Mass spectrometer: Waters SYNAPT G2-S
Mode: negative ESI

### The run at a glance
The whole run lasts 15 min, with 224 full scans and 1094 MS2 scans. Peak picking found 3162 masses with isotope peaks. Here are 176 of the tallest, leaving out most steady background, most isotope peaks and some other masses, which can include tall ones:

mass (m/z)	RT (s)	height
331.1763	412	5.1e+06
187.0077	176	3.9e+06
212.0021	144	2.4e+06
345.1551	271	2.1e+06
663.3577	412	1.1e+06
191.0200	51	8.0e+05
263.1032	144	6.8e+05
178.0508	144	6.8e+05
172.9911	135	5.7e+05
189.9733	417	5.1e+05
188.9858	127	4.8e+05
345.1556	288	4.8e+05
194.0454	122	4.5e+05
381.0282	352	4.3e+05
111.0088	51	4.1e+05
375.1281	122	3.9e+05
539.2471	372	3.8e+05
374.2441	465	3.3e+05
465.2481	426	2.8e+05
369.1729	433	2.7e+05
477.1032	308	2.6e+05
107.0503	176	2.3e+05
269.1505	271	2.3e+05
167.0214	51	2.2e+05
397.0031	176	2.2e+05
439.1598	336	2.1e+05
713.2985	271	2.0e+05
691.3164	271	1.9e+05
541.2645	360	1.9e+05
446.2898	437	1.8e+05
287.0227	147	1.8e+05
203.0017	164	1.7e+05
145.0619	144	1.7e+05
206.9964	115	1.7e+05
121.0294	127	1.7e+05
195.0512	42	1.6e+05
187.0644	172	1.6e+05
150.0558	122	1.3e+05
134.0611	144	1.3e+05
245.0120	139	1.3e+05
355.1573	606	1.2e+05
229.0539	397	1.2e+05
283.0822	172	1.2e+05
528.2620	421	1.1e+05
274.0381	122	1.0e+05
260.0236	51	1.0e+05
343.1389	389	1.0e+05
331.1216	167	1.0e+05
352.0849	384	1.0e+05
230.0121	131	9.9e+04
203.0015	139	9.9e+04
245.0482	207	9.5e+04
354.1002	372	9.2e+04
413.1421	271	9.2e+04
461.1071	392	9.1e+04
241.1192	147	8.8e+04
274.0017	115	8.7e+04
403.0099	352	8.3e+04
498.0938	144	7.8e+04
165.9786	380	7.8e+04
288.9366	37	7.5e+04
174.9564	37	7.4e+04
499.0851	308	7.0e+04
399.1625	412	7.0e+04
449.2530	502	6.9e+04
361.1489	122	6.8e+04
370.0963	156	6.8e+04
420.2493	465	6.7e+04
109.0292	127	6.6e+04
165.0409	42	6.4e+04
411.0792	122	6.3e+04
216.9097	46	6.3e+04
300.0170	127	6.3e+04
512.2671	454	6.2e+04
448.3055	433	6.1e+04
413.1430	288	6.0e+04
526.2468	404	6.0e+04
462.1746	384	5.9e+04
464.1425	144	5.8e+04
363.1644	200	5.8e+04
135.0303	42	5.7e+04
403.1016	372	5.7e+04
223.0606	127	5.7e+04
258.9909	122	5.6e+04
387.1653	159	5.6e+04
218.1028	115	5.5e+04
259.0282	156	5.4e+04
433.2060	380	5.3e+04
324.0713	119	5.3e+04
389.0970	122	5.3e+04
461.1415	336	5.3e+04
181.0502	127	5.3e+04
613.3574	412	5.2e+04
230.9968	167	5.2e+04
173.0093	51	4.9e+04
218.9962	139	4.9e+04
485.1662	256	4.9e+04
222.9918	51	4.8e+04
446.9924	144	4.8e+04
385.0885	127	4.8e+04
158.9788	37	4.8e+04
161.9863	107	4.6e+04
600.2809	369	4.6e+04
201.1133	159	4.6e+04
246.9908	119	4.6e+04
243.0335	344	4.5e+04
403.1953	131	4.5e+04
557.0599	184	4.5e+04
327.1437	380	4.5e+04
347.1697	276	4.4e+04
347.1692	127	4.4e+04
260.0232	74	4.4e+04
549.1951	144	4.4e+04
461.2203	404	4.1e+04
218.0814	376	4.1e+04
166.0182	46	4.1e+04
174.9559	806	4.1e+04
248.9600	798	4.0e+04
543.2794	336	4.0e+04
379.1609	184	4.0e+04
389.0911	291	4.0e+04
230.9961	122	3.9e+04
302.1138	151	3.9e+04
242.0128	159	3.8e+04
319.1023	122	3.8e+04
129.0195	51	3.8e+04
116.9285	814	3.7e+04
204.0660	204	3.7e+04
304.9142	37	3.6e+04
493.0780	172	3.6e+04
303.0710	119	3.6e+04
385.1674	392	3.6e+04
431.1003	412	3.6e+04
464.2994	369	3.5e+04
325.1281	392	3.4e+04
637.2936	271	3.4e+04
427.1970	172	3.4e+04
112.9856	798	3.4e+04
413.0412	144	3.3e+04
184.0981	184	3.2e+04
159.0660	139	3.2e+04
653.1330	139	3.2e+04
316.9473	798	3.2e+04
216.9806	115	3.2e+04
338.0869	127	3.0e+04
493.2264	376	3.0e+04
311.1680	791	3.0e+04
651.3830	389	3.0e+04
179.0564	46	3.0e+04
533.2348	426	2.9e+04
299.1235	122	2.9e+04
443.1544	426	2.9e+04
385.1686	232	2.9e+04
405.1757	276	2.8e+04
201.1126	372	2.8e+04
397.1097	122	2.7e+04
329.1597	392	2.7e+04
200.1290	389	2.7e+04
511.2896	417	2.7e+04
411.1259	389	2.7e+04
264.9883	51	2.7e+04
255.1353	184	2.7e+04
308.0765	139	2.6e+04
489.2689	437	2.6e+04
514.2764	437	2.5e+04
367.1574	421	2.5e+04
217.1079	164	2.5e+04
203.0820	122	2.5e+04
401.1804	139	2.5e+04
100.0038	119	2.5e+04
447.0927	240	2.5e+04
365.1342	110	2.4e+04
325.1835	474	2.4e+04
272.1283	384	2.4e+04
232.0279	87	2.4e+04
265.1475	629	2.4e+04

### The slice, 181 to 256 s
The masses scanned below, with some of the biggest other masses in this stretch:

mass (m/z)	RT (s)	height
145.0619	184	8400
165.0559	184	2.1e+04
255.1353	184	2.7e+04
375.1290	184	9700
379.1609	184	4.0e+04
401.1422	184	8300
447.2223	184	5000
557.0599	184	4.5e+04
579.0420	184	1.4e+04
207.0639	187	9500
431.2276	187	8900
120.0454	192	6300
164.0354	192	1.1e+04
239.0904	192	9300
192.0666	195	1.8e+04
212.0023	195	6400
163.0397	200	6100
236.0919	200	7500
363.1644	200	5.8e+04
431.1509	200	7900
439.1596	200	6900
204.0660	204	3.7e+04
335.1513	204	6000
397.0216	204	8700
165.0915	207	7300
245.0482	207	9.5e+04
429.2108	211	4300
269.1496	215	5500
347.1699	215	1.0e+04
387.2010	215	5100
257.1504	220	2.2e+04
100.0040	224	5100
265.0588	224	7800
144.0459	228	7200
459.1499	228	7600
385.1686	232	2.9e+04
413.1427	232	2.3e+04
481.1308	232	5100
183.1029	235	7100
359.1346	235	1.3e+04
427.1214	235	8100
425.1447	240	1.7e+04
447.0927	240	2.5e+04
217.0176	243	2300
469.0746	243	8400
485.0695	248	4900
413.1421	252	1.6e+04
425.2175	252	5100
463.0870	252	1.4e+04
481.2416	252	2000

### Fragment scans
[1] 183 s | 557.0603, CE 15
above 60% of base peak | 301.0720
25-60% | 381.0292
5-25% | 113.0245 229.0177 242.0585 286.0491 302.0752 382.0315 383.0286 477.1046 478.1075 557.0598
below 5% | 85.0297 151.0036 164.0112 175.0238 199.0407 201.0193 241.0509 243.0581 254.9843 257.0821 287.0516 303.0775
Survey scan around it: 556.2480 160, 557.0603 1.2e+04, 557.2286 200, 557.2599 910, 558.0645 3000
C22H21O15S-; most likely C22H22O15S as [M-H]-. No structure assigned.
Fragment ions:
557.0598: C22H21O15S- (precursor)
477.1046: C22H21O12- (SO3 lost)
381.0292: C16H13O9S-
229.0177: C9H9O5S-
199.0407: C12H7O3-
113.0245: C5H5O3-

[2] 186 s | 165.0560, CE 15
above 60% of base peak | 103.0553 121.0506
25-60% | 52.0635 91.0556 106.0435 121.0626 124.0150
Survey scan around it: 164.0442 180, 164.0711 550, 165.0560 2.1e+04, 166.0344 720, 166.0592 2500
Ion formula C9H9O3-; adduct and structure open.

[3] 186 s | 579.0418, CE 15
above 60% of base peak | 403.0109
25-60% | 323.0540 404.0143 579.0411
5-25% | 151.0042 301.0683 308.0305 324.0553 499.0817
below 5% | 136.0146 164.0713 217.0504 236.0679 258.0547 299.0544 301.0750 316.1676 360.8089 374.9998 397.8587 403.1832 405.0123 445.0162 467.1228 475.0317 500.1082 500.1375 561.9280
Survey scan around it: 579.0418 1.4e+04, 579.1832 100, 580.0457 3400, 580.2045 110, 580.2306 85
Comes out with scan 1, and together they fit one molecule, C22H22O15S, as [M-H]- there and [M+Na-2H]- here. That would make the ion C22H20NaO15S-.
Fragment ions:
579.0411: C22H20NaO15S- (precursor)
403.0109: C16H12NaO9S-

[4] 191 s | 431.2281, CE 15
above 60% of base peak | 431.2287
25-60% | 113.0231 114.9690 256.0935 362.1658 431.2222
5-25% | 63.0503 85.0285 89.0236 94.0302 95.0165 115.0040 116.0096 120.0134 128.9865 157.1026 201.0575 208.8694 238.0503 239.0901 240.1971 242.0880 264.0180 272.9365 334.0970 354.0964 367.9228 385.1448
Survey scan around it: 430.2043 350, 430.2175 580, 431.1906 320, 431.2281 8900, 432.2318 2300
No confident formula. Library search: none.

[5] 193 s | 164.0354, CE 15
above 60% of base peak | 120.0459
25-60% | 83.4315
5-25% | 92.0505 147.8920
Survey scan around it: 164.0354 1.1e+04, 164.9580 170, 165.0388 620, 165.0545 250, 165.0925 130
C8H6NO3-; most likely C8H7NO3 as [M-H]-. No structure assigned.
Chance of each structure for C8H7NO3 [M-H]-:
Phthalamic acid, NC(=O)c1ccccc1C(=O)O, p=12%
5-Pyridoxolactone, Cc1ncc2c(c1O)COC2=O, p=8%
Cc1cc(C(=O)O)c(C=O)cn1 (in silico), p=7%
something else, p=73%
Fragment ions:
120.0459: C7H6NO- (CO2 lost)
92.0505: C6H6N- (C2O3 lost)

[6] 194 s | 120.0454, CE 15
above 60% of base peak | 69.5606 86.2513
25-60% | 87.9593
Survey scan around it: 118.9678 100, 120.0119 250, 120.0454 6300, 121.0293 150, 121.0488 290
Elutes with scan 5, which has this ion among its fragments, so it may be a piece formed before the scan. Going by this scan only: Tentative composition C7H6NO-. Possibly formed in the source. Some main peaks are unassigned, so the spectrum may be mixed.

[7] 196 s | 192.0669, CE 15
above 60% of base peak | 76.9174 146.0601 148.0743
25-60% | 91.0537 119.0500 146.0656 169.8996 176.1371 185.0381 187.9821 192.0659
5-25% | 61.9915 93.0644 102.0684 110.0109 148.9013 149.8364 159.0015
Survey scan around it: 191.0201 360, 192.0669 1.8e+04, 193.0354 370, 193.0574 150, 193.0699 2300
Ion formula C10H10NO3-; adduct and structure open. Some main peaks are unassigned, so the spectrum may be mixed.

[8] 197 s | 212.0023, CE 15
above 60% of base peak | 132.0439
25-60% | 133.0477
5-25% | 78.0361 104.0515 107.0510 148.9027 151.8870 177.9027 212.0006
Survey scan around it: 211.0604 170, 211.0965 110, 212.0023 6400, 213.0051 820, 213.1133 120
Tentative composition C8H6NO4S-. This scan alone may not settle the call. Some main peaks are unassigned, so the spectrum may be mixed.

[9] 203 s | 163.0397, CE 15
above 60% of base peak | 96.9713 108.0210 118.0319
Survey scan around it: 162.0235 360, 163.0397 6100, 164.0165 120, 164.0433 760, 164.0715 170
Tentative composition C9H7O3-. Some main peaks are unassigned, so the spectrum may be mixed.

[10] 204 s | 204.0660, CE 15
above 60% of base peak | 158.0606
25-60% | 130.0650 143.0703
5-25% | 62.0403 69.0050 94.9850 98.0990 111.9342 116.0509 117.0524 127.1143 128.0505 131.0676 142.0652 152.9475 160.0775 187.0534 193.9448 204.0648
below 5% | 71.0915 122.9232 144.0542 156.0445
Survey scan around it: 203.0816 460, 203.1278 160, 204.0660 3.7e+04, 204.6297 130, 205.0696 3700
Ion formula C11H10NO3-; adduct and structure open. Class: Indoles and derivatives.
Fragment ions:
204.0648: C11H10NO3- (precursor)
160.0775: C10H10NO- (CO2 lost)
158.0606: C10H8NO- (CH2O2 lost)
156.0445: C10H6NO- (CH4O2 lost)
142.0652: C10H8N- (CH2O3 lost)
130.0650: C9H8N- (C2H2O3 lost)
128.0505: C9H6N- (C2H4O3 lost)
116.0509: C8H6N- (C3H4O3 lost)

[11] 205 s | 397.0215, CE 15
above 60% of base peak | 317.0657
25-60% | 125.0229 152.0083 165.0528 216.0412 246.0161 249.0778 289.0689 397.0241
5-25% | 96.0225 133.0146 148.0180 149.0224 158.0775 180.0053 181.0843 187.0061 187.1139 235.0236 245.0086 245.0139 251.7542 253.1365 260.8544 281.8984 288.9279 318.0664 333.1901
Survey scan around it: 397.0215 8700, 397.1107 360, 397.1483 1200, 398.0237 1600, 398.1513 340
Tentative composition C14H12F3O8S-. Another ion of the same compound would help confirm this.
Fragment ions:
397.0241: C14H12F3O8S- (precursor)
317.0657: C14H12F3O5- (SO3 lost)
289.0689: C13H12F3O4-
133.0146: C4H5O5-
125.0229: C4H4F3O-

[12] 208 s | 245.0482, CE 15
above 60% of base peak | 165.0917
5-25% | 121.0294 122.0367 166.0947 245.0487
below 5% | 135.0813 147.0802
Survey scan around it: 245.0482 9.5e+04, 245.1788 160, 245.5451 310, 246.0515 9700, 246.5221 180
C10H13O5S-; most likely C10H14O5S as [M-H]-. No structure assigned. Class: Organic sulfuric acids and derivatives.
Chance of each structure for C10H14O5S [M-H]-:
CC(C)c1ccc(CO)cc1OS(=O)(=O)O (in silico), p=14%
something else, p=86%
Fragment ions:
245.0487: C10H13O5S- (precursor)
165.0917: C10H13O2- (SO3 lost)
135.0813: C9H11O-
121.0294: C7H5O2-

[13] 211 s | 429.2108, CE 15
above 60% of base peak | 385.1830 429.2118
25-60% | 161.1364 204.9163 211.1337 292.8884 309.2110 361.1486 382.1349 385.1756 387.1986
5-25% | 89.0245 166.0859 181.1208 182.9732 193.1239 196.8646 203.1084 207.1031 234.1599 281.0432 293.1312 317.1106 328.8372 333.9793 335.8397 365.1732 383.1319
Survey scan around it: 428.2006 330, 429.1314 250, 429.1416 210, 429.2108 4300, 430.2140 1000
Precursor loses C2H2O to 387.1986, C5H8 to 361.1486. No confident formula. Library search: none.

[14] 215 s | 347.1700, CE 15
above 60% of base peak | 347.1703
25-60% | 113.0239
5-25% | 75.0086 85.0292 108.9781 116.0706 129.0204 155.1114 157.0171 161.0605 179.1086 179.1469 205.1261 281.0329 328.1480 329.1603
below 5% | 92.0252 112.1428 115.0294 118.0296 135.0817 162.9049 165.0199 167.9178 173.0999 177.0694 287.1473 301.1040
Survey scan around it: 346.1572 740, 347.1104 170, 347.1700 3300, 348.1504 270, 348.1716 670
Tentative composition C16H27O8-.
Fragment ions:
347.1703: C16H27O8- (precursor)
329.1603: C16H25O7- (H2O lost)
179.1086: C11H15O2-
165.0199: C8H5O4-
161.0605: C10H9O2-
135.0817: C9H11O-
129.0204: C5H5O4-
113.0239: C5H5O3-
85.0292: C4H5O2-
75.0086: C2H3O3-

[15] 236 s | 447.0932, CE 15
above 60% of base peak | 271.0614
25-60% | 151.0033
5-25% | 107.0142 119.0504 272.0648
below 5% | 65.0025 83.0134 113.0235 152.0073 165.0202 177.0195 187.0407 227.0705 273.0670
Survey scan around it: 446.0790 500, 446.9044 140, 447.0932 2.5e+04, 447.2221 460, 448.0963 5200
Level 3: related to the [M-H]- ion of Luteolin 3'-o-glucuronide, O=C(O)C1OC(Oc2cc(-c3cc(=O)c4c(O)cc(O)cc4o3)ccc2O)C(O)C(O)C1O, with +H2 -O (-13.9793 Da). So [M-H]- of C21H20O11. Reads as a carbonyl reduced to CH2. The link is tentative.
Fragment ions:
271.0614: C15H11O5-
227.0705: C14H11O3-
187.0407: C11H7O3-
119.0504: C8H7O-
113.0235: C5H5O3-
83.0134: C4H3O2-
65.0025: C4HO-

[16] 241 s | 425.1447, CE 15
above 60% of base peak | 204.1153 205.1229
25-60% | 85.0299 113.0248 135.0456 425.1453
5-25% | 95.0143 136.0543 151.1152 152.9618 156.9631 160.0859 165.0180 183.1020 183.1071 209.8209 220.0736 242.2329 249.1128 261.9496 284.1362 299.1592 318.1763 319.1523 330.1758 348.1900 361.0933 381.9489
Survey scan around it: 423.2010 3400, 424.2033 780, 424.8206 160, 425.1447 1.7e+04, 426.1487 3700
Tentative composition C20H25O10-.
Fragment ions:
425.1453: C20H25O10- (precursor)
361.0933: C18H17O8-
249.1128: C14H17O4-
205.1229: C13H17O2-
183.1020: C10H15O3-
165.0180: C8H5O4-
135.0456: C8H7O2-
113.0248: C5H5O3-
95.0143: C5H3O2-
85.0299: C4H5O2-

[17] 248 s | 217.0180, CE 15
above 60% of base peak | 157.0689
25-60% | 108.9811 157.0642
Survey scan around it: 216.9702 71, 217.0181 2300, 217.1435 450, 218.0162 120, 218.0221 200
Ion formula C8H9O5S-; adduct and structure open. This scan alone may not settle the call. Some main peaks are unassigned, so the spectrum may be mixed.

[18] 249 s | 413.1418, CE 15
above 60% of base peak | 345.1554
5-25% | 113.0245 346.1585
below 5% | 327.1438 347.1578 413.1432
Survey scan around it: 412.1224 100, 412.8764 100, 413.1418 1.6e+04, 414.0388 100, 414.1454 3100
Ion formula C17H26NaO10-; adduct and structure open. Another ion of the same compound would help confirm this.
Fragment ions:
413.1432: C17H26NaO10- (precursor)
113.0245: C5H5O3-

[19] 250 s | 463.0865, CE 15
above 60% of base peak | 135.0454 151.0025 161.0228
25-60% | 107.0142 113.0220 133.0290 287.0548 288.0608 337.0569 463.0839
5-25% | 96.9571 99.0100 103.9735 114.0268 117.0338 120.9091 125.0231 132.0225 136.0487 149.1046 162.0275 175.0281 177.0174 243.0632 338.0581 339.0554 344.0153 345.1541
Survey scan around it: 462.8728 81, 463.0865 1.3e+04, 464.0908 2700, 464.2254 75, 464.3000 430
Precursor loses C6H8O6 to 287.0548. Ranked ion formulas (unconfirmed): C15H20N4O11P- 0.16. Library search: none.

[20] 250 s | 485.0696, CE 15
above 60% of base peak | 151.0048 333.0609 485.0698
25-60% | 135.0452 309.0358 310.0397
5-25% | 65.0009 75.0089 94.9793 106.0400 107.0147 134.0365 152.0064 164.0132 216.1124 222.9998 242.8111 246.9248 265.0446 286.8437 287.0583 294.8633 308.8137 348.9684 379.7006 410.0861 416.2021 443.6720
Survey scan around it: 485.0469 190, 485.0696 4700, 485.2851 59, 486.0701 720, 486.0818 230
C21H18NaO12-; most likely C21H20O12 as [M+Na-2H]-. No structure assigned. Another ion of the same compound would help confirm this.
Fragment ions:
485.0698: C21H18NaO12- (precursor)
309.0358: C15H10NaO6-
287.0583: C15H11O6-
135.0452: C8H7O2-
75.0089: C2H3O3-
65.0009: C2H2NaO-

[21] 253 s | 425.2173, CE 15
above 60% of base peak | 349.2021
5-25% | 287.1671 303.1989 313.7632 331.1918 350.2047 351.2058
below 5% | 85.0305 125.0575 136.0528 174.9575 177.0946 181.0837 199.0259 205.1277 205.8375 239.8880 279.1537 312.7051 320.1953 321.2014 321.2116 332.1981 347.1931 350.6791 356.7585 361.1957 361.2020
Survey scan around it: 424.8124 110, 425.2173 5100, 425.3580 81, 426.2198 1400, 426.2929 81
Tentative composition C22H33O8-.
Fragment ions:
349.2021: C20H29O5- (C2H4O3 lost)
331.1918: C20H27O4- (C2H6O4 lost)
303.1989: C19H27O3-
287.1671: C18H23O3-

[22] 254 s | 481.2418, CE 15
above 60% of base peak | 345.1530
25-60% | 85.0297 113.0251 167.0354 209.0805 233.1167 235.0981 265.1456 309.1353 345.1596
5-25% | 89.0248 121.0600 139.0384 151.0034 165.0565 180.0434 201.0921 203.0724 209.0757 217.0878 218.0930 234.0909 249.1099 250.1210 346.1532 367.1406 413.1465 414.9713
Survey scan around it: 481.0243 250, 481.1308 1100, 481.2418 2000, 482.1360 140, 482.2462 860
No confident formula. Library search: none. The spectrum may be mixed.

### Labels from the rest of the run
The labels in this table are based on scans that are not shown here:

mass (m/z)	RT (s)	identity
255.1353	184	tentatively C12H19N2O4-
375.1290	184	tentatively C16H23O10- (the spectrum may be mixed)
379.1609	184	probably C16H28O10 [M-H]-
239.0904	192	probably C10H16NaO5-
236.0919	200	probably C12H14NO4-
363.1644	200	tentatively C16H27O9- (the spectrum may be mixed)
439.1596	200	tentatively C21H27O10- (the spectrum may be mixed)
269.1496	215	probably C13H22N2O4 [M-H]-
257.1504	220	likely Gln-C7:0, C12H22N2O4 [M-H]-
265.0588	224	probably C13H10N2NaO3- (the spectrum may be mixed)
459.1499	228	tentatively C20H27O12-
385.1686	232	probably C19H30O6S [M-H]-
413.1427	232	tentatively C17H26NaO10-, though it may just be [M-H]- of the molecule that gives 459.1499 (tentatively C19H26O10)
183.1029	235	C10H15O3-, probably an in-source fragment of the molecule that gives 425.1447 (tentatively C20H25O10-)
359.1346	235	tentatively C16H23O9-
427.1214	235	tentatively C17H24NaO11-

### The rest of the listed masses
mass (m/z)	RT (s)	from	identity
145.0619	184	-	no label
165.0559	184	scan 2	probably C9H9O3-
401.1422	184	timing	probably [M+Na-2H]- of the molecule that gives 379.1609 (C16H28O10)
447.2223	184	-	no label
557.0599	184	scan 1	probably C22H22O15S [M-H]-
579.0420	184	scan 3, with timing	probably [M+Na-2H]- of the molecule that gives 557.0599 (C22H22O15S)
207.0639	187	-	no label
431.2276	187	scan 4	no label
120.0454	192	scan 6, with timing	C7H6NO-, probably an in-source fragment of the molecule that gives 164.0354 (C8H7NO3)
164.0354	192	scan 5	probably C8H7NO3 [M-H]-
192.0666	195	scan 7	probably C10H10NO3- (the spectrum may be mixed)
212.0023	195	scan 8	tentatively C8H6NO4S- (the spectrum may be mixed)
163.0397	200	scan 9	tentatively C9H7O3- (the spectrum may be mixed)
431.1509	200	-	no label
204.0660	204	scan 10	C11H10NO3-
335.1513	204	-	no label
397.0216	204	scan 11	tentatively C14H12F3O8S-
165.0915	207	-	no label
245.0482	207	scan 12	probably C10H14O5S [M-H]-
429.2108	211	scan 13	no label
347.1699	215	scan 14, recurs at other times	tentatively C16H27O8- (perhaps background, or a peak's tail)
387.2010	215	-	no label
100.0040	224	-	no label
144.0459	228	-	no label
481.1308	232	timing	probably [M-H+HCOONa]- of the molecule that gives 459.1499 (tentatively C19H26O10)
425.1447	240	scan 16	tentatively C20H25O10-
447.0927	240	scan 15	probably C21H20O11 [M-H]-
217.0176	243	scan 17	probably C8H9O5S- (the spectrum may be mixed)
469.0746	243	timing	probably [M+Na-2H]- of the molecule that gives 447.0927 (C21H20O11)
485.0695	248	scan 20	probably C21H20O12 [M+Na-2H]-
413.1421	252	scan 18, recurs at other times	probably C17H26NaO10- (perhaps background, or a peak's tail)
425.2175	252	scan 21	tentatively C22H33O8-
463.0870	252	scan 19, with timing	probably [M-H]- of the molecule that gives 485.0695 (C21H20O12)
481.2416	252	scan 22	no label

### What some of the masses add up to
- At 184 s, 2 masses probably come from one molecule, C22H22O15S: 557.0599 [M-H]- and 579.0420 [M+Na-2H]-.
- At 184 s, 2 masses probably come from one molecule, C16H28O10: 379.1609 [M-H]- and 401.1422 [M+Na-2H]-.
- At 192 s, 2 masses probably come from one molecule, C8H7NO3: 164.0354 [M-H]- and 120.0454 fragment.
- At 228 s, 2 masses probably come from one molecule, C19H26O10: 459.1499 [M+HCOO]- and 481.1308 [M-H+HCOONa]-.
- At 240 s, 2 masses probably come from one molecule, C21H20O11: 447.0927 [M-H]- and 469.0746 [M+Na-2H]-.
- At 248 s, 2 masses probably come from one molecule, C21H20O12: 485.0695 [M+Na-2H]- and 463.0870 [M-H]-.